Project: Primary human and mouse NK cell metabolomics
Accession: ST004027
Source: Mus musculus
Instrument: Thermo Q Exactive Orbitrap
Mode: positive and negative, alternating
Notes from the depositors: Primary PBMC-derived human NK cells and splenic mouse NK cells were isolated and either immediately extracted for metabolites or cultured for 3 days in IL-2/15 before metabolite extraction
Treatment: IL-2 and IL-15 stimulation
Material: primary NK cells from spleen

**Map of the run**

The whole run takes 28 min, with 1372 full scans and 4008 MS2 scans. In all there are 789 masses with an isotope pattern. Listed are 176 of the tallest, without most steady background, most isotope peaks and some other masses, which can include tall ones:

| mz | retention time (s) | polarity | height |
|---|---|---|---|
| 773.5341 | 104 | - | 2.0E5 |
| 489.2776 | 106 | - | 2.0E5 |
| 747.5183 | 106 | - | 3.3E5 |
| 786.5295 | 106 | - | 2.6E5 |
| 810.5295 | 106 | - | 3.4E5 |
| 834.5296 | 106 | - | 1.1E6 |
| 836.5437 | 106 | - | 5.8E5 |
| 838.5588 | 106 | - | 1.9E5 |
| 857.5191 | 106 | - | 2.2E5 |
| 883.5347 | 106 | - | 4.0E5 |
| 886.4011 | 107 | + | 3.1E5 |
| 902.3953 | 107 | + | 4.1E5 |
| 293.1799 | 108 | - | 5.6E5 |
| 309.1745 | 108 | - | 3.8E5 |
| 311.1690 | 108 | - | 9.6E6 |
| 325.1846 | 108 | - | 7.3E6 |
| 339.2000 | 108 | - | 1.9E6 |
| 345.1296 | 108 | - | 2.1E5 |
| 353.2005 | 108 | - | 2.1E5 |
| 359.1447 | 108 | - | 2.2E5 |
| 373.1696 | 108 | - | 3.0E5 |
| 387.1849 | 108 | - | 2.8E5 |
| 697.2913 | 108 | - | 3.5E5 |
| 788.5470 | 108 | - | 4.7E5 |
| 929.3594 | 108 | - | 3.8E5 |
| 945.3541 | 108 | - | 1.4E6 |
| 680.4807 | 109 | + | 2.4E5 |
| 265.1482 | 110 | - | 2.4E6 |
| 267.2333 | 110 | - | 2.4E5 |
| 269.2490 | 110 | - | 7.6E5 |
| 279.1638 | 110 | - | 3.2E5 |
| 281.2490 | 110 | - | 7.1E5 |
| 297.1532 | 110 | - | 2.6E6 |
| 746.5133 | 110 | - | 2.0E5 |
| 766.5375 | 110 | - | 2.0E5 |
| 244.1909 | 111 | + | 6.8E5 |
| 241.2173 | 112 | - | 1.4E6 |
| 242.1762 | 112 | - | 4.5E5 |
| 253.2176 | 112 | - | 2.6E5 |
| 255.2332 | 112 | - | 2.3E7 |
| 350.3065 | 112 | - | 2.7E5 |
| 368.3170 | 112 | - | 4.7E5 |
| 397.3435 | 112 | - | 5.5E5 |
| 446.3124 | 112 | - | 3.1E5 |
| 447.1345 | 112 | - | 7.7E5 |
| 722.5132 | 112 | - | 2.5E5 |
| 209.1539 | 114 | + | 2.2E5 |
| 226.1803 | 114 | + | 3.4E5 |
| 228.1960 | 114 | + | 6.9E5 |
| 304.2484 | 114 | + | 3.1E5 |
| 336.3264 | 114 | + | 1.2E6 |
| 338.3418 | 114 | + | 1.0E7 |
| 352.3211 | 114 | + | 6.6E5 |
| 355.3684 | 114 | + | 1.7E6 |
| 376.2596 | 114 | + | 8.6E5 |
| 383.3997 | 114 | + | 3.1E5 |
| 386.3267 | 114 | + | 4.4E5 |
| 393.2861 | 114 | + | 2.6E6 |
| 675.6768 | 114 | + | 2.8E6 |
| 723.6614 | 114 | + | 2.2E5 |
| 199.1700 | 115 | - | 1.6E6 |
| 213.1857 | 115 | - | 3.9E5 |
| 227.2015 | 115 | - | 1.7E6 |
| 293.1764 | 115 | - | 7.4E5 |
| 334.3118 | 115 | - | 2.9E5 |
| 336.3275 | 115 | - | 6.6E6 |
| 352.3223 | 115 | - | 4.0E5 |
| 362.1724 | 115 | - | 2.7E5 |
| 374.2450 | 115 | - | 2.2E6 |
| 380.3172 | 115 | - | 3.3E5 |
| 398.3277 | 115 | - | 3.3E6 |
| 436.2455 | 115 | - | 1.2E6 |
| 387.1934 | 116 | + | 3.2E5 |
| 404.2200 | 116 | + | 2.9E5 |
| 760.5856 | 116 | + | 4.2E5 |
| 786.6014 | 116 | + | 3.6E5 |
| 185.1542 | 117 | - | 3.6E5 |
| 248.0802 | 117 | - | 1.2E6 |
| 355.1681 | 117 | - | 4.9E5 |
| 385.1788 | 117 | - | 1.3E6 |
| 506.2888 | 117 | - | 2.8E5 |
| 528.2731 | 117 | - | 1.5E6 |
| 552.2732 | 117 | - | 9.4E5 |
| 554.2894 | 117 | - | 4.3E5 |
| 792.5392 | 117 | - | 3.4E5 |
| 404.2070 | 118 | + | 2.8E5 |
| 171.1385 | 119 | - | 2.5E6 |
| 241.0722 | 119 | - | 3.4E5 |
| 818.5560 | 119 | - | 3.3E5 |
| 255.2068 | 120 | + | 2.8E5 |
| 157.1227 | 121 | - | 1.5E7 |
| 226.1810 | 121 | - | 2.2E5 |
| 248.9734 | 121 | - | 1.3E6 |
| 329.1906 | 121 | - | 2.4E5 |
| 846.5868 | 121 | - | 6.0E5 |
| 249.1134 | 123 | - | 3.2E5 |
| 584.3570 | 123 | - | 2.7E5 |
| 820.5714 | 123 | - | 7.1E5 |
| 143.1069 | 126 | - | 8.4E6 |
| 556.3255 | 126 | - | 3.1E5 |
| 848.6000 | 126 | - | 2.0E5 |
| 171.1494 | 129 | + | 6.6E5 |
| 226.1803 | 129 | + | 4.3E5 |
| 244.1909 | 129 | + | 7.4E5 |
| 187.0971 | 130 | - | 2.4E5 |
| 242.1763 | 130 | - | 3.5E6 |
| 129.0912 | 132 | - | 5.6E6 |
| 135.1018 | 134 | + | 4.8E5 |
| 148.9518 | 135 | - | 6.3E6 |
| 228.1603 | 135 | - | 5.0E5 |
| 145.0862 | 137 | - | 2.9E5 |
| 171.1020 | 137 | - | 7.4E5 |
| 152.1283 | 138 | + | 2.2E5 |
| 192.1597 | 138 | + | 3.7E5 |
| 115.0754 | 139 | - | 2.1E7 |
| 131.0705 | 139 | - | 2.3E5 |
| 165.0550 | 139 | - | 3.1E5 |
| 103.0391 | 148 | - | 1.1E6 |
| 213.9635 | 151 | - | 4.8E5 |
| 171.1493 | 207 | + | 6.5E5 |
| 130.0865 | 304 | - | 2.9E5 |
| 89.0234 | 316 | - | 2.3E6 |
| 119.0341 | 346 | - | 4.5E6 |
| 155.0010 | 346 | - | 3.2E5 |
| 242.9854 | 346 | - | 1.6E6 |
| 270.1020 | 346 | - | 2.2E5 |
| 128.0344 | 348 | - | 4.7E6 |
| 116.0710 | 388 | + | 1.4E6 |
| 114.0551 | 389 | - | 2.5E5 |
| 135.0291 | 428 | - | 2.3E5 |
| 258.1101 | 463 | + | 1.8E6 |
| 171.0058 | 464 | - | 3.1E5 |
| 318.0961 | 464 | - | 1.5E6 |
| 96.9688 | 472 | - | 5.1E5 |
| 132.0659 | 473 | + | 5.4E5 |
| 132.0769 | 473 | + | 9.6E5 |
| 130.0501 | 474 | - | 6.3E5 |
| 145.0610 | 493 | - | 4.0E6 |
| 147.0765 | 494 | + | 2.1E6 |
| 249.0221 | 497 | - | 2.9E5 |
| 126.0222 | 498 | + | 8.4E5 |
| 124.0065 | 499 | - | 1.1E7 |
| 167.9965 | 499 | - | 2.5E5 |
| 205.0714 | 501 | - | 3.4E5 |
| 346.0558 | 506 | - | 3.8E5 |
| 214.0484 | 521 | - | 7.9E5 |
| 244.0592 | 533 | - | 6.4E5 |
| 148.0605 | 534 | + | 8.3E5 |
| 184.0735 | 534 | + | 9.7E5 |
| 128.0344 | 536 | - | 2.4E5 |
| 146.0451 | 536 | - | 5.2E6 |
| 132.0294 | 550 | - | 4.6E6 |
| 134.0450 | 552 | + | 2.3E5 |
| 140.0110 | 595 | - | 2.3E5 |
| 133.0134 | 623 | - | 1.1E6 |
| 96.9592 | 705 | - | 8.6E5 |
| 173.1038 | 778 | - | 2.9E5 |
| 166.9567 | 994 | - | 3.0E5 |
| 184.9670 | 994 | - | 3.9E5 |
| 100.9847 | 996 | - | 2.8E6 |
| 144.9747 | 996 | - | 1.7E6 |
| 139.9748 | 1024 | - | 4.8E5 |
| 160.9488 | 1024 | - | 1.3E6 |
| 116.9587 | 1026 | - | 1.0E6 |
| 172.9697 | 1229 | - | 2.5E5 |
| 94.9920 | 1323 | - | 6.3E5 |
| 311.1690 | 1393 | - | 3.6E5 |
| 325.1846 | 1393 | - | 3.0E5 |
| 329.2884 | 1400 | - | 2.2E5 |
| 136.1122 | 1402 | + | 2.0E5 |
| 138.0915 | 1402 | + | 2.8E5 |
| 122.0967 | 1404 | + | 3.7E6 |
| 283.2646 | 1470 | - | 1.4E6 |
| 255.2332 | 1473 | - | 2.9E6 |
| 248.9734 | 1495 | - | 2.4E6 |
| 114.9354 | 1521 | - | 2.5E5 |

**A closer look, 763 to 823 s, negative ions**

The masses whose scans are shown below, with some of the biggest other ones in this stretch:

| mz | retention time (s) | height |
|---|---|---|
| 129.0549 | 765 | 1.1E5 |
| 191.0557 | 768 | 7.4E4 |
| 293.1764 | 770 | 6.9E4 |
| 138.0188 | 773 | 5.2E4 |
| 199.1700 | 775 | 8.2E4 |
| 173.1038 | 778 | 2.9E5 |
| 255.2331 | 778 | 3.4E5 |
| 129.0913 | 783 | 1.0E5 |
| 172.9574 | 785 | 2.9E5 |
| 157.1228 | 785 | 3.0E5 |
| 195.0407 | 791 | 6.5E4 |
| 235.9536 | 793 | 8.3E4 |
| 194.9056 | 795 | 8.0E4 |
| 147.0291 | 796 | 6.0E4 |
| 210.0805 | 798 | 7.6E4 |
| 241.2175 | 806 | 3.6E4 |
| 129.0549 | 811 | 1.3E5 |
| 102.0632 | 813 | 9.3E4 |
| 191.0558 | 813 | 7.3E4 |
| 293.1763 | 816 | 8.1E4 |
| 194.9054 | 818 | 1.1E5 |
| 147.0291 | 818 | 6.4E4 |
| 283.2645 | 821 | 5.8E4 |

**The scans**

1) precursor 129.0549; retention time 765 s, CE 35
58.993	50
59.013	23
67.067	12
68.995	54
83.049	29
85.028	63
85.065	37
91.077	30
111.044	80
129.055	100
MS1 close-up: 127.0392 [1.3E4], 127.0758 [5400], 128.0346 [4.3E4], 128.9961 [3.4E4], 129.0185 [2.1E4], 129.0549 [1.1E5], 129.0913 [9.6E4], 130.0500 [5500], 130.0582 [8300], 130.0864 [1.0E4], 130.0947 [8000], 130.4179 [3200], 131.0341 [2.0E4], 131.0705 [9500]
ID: Neutral losses: H2O to 111.044, CO2 to 85.065, CH2O2 to 83.049. Fragment formulas: 111.044 C6H7O2-, 85.028 C4H5O2-. Ion formula probably C6H9O3-. The spectrum may be mixed.

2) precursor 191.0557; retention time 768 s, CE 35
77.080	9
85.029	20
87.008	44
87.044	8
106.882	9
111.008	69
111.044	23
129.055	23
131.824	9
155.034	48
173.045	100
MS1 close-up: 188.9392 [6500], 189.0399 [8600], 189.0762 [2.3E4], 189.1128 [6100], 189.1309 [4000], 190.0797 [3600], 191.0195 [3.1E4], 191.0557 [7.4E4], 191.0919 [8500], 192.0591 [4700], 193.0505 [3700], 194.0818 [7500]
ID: Neutral losses: H2O to 173.045, 2 H2O to 155.034. Fragments: 173.045 C7H9O5-, 155.034 C7H7O4-, 111.008 C5H3O3-, 87.008 C3H3O3-. Ion formula probably C7H11O6-.

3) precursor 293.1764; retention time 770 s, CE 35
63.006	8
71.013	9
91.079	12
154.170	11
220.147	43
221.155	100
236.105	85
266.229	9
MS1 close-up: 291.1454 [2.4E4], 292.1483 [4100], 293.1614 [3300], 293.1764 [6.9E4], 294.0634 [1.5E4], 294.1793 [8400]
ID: [M-H]- of C17H26O4; a weak lead is CC(C)(C)C1=CC(O)(CCC(=O)O)C=C(C(C)(C)C)C1=O or something close to it.
Chance of each structure for C17H26O4 [M-H]-:
- 34% CC(C)(C)C1=CC(O)(CCC(=O)O)C=C(C(C)(C)C)C1=O
- 10% 2-(3,5-ditert-butyl-4-hydroxyphenoxy)propanoic acid, CC(Oc1cc(C(C)(C)C)c(O)c(C(C)(C)C)c1)C(=O)O
- 56% something else

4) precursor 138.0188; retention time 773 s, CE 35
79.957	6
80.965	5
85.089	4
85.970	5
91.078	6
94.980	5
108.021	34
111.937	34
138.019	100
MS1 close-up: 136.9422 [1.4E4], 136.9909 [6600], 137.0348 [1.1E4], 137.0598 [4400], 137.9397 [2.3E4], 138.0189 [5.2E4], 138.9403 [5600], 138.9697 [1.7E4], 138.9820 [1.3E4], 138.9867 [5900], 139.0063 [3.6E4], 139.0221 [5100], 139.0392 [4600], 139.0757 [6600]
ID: Reads as inorganic or metal-containing ion.

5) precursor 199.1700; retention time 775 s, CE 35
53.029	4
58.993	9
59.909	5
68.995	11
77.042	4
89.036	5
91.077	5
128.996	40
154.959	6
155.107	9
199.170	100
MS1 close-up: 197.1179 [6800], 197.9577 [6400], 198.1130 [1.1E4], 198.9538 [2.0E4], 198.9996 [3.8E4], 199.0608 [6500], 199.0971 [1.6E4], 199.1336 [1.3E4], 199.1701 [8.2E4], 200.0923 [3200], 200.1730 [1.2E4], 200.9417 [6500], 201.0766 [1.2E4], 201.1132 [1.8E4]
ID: Peaks explained: 155.107 C9H15O2-, 91.077 C4H11O2-. Composition C12H23O2-; not identified further. The spectrum may be mixed.

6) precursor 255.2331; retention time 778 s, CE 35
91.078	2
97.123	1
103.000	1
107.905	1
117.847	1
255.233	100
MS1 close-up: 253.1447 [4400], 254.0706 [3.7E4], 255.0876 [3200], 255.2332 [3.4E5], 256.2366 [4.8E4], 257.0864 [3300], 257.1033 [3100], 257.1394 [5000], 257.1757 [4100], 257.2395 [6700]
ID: Ion formula probably C16H31O2-.

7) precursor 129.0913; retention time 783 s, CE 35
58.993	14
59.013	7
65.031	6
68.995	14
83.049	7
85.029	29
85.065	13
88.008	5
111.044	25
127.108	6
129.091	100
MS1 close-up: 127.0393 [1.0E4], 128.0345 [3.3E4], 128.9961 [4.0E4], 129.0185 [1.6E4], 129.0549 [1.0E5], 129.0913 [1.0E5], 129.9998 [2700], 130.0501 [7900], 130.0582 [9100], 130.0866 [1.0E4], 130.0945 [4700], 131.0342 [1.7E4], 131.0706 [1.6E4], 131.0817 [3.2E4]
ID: C7H13O2-; most likely C7H14O2 as [M-H]-. No structure assigned. The spectrum may be mixed.

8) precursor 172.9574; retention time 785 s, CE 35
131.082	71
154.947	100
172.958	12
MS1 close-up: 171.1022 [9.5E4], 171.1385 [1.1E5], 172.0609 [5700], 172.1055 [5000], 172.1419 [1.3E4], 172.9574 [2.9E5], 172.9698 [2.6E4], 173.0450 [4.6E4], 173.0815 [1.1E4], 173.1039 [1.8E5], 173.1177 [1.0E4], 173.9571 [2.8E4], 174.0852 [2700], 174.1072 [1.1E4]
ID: Reads as iron adduct ion (FeCH9O4S-).

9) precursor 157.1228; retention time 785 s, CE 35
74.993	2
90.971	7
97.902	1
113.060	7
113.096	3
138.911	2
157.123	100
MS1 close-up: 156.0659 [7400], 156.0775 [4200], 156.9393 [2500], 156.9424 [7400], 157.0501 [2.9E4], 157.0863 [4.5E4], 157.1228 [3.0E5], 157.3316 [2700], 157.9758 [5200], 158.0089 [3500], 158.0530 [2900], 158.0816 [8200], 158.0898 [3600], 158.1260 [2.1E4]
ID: Ion formula probably C9H17O2-. A better scan would help confirm this.

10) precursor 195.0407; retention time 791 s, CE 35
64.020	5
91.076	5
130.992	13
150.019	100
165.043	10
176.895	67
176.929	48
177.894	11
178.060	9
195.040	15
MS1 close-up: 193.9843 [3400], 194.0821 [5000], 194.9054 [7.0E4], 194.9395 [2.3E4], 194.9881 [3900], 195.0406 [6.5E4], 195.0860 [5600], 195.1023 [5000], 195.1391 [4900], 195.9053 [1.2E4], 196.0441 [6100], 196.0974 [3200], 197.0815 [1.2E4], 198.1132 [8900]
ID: Neutral losses: CH3NO to 150.019. Ion formula probably C8H7N2O4-. The spectrum may be mixed.

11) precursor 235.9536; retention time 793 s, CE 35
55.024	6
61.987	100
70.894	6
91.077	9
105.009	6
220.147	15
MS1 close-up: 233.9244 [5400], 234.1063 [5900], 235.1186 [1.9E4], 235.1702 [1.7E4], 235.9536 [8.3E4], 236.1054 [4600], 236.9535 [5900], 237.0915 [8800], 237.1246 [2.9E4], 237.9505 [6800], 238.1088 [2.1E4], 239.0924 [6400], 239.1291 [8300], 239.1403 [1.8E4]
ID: Candidate ion formulas, none certain: C7H4Cl2NO4-, score 0.31. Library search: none.

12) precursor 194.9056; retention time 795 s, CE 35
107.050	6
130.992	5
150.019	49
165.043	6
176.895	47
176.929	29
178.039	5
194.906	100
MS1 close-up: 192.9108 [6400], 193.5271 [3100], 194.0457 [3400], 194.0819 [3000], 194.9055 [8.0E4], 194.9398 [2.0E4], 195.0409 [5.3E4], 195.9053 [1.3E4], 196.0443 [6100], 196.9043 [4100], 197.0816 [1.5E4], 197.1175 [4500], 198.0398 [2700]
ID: Reads as inorganic or metal-containing ion. A better scan would help confirm this.

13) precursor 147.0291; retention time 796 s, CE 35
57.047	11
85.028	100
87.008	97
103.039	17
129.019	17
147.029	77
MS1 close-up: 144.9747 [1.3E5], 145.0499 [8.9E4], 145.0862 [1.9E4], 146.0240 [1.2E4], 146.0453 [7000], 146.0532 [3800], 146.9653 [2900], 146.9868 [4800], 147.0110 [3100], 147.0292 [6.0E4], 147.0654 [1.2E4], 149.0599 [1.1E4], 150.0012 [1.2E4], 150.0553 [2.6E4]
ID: Neutral losses: H2O to 129.019, CO2 to 103.039, C2H4O2 to 87.008. Composition C5H7O5-; not identified further. A better scan would help confirm this.

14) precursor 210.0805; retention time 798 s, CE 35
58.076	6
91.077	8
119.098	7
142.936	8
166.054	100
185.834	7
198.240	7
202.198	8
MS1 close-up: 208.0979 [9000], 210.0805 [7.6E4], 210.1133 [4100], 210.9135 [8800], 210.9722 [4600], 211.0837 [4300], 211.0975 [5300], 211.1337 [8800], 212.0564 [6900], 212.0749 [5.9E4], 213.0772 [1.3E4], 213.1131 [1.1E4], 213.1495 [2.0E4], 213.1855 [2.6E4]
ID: Low-mass fragments fit 91.077 C4H11O2-. Candidate ion formulas, none certain: C7H16NO4S-, score 0.31. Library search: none.

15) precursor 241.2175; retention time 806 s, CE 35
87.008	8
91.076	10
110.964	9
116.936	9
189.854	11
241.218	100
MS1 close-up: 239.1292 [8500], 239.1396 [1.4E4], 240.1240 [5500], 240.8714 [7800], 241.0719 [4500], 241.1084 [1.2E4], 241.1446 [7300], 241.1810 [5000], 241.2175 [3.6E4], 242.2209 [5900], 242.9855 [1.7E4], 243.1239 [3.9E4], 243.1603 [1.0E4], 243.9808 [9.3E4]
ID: Ion formula probably C15H29O2-. The spectrum may be mixed.

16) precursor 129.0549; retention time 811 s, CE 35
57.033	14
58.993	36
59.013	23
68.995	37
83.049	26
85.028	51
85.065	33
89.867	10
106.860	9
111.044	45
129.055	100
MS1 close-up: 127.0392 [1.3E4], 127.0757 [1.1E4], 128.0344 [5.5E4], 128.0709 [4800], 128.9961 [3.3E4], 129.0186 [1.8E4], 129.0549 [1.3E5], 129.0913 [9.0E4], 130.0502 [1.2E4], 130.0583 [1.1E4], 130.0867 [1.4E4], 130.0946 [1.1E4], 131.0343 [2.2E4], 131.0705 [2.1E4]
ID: Neutral losses: H2O to 111.044, CO2 to 85.065, CH2O2 to 83.049. Ion formula probably C6H9O3-. The spectrum may be mixed.

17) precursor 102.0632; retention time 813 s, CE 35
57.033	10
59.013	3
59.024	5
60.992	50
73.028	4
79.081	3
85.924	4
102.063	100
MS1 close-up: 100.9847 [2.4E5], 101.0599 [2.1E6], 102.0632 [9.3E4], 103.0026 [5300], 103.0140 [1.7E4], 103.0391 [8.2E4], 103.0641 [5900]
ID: No confident formula. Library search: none.

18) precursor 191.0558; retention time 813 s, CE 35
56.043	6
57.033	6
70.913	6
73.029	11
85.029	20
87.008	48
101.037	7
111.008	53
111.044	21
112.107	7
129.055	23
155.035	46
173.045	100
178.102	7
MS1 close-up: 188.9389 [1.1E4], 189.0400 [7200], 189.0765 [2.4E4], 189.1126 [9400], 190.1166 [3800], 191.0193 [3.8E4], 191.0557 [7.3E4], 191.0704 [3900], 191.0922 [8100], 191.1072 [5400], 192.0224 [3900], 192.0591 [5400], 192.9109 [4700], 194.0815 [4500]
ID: Neutral losses: H2O to 173.045, 2 H2O to 155.035. Ion formula probably C7H11O6-.

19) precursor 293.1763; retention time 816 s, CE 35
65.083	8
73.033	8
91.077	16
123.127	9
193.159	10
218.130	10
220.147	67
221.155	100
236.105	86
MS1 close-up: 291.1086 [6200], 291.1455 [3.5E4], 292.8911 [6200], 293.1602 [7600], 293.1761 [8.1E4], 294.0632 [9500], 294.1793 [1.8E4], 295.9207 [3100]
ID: Peaks explained: 221.155 C14H21O2-, 91.077 C4H11O2-. [M-H]- of C17H26O4; a weak lead is CC(C)(C)C1=CC(O)(CCC(=O)O)C=C(C(C)(C)C)C1=O or something close to it.
Chance of each structure for C17H26O4 [M-H]-:
- 33% CC(C)(C)C1=CC(O)(CCC(=O)O)C=C(C(C)(C)C)C1=O
- 10% 2-(3,5-ditert-butyl-4-hydroxyphenoxy)propanoic acid, CC(Oc1cc(C(C)(C)C)c(O)c(C(C)(C)C)c1)C(=O)O
- 57% something else

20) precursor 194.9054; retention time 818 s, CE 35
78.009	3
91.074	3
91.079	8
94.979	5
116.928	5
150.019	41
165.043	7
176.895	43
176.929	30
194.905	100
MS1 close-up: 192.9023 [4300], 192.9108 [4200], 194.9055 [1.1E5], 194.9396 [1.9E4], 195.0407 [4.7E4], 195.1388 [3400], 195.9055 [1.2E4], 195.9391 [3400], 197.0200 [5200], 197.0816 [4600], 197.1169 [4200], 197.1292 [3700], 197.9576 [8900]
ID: Reads as inorganic or metal-containing ion. A better scan would help confirm this.

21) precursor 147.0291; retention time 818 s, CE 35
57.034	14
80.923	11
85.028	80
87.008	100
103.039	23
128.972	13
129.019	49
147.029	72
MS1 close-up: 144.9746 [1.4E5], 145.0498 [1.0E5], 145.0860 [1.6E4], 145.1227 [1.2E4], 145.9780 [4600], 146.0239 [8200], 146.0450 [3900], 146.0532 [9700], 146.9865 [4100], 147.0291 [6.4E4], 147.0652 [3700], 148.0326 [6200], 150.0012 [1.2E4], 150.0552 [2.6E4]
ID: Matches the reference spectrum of Citramalic acid. Formula C5H8O5, ion [M-H]-, structure C(=O)(O)CC(C)(O)C(=O)O. Isomers are not excluded. Class: Lipids and lipid-like molecules / Fatty Acyls.

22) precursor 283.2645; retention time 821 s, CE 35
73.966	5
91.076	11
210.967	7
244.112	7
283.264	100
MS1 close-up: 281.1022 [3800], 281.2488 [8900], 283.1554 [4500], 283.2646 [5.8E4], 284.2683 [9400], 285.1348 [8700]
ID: Ion formula probably C18H35O2-.

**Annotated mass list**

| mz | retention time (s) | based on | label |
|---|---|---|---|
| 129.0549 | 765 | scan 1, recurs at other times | tentatively C6H9O3- (the spectrum may be mixed) (perhaps background, or a peak's tail) |
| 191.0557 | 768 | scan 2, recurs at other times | tentatively C7H11O6- (perhaps background, or a peak's tail) |
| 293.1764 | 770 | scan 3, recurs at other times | tentatively CC(C)(C)C1=CC(O)(CCC(=O)O)C=C(C(C)(C)C)C1=O or an isomer, C17H26O4 [M-H]-, usually a lab contaminant (perhaps background, or a peak's tail) |
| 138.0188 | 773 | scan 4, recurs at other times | probably an inorganic or metal-containing ion (perhaps background, or a peak's tail) |
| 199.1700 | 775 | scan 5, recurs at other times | probably C12H23O2- (the spectrum may be mixed) (perhaps background, or a peak's tail) |
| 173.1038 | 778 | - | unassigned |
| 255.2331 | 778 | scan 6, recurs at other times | tentatively C16H31O2- (perhaps background, or a peak's tail) |
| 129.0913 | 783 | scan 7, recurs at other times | probably C7H14O2 [M-H]- (the spectrum may be mixed) (perhaps background, or a peak's tail) |
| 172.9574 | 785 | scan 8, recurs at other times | probably an iron adduct ion (perhaps background, or a peak's tail) |
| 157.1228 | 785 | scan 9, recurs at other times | tentatively C9H17O2- (perhaps background, or a peak's tail) |
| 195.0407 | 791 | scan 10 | tentatively C8H7N2O4- (the spectrum may be mixed) |
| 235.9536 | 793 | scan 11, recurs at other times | unassigned (perhaps background, or a peak's tail) |
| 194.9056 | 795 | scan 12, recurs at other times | probably an inorganic or metal-containing ion (perhaps background, or a peak's tail) |
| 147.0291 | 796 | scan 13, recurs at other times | probably C5H7O5- (perhaps background, or a peak's tail) |
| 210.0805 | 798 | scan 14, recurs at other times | unassigned (perhaps background, or a peak's tail) |
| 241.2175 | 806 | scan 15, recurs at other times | tentatively C15H29O2- (the spectrum may be mixed) (perhaps background, or a peak's tail) |
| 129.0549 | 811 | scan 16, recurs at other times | tentatively C6H9O3- (the spectrum may be mixed) (perhaps background, or a peak's tail) |
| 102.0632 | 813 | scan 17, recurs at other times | unassigned (perhaps background, or a peak's tail) |
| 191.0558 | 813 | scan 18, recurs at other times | tentatively C7H11O6- (perhaps background, or a peak's tail) |
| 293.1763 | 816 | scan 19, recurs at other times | tentatively CC(C)(C)C1=CC(O)(CCC(=O)O)C=C(C(C)(C)C)C1=O or an isomer, C17H26O4 [M-H]-, usually a lab contaminant (perhaps background, or a peak's tail) |
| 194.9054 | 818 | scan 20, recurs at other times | probably an inorganic or metal-containing ion (perhaps background, or a peak's tail) |
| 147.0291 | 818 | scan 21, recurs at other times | putatively Citramalic acid, C5H8O5 [M-H]- (perhaps background, or a peak's tail) |
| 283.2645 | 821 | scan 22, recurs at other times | tentatively C18H35O2- (perhaps background, or a peak's tail) |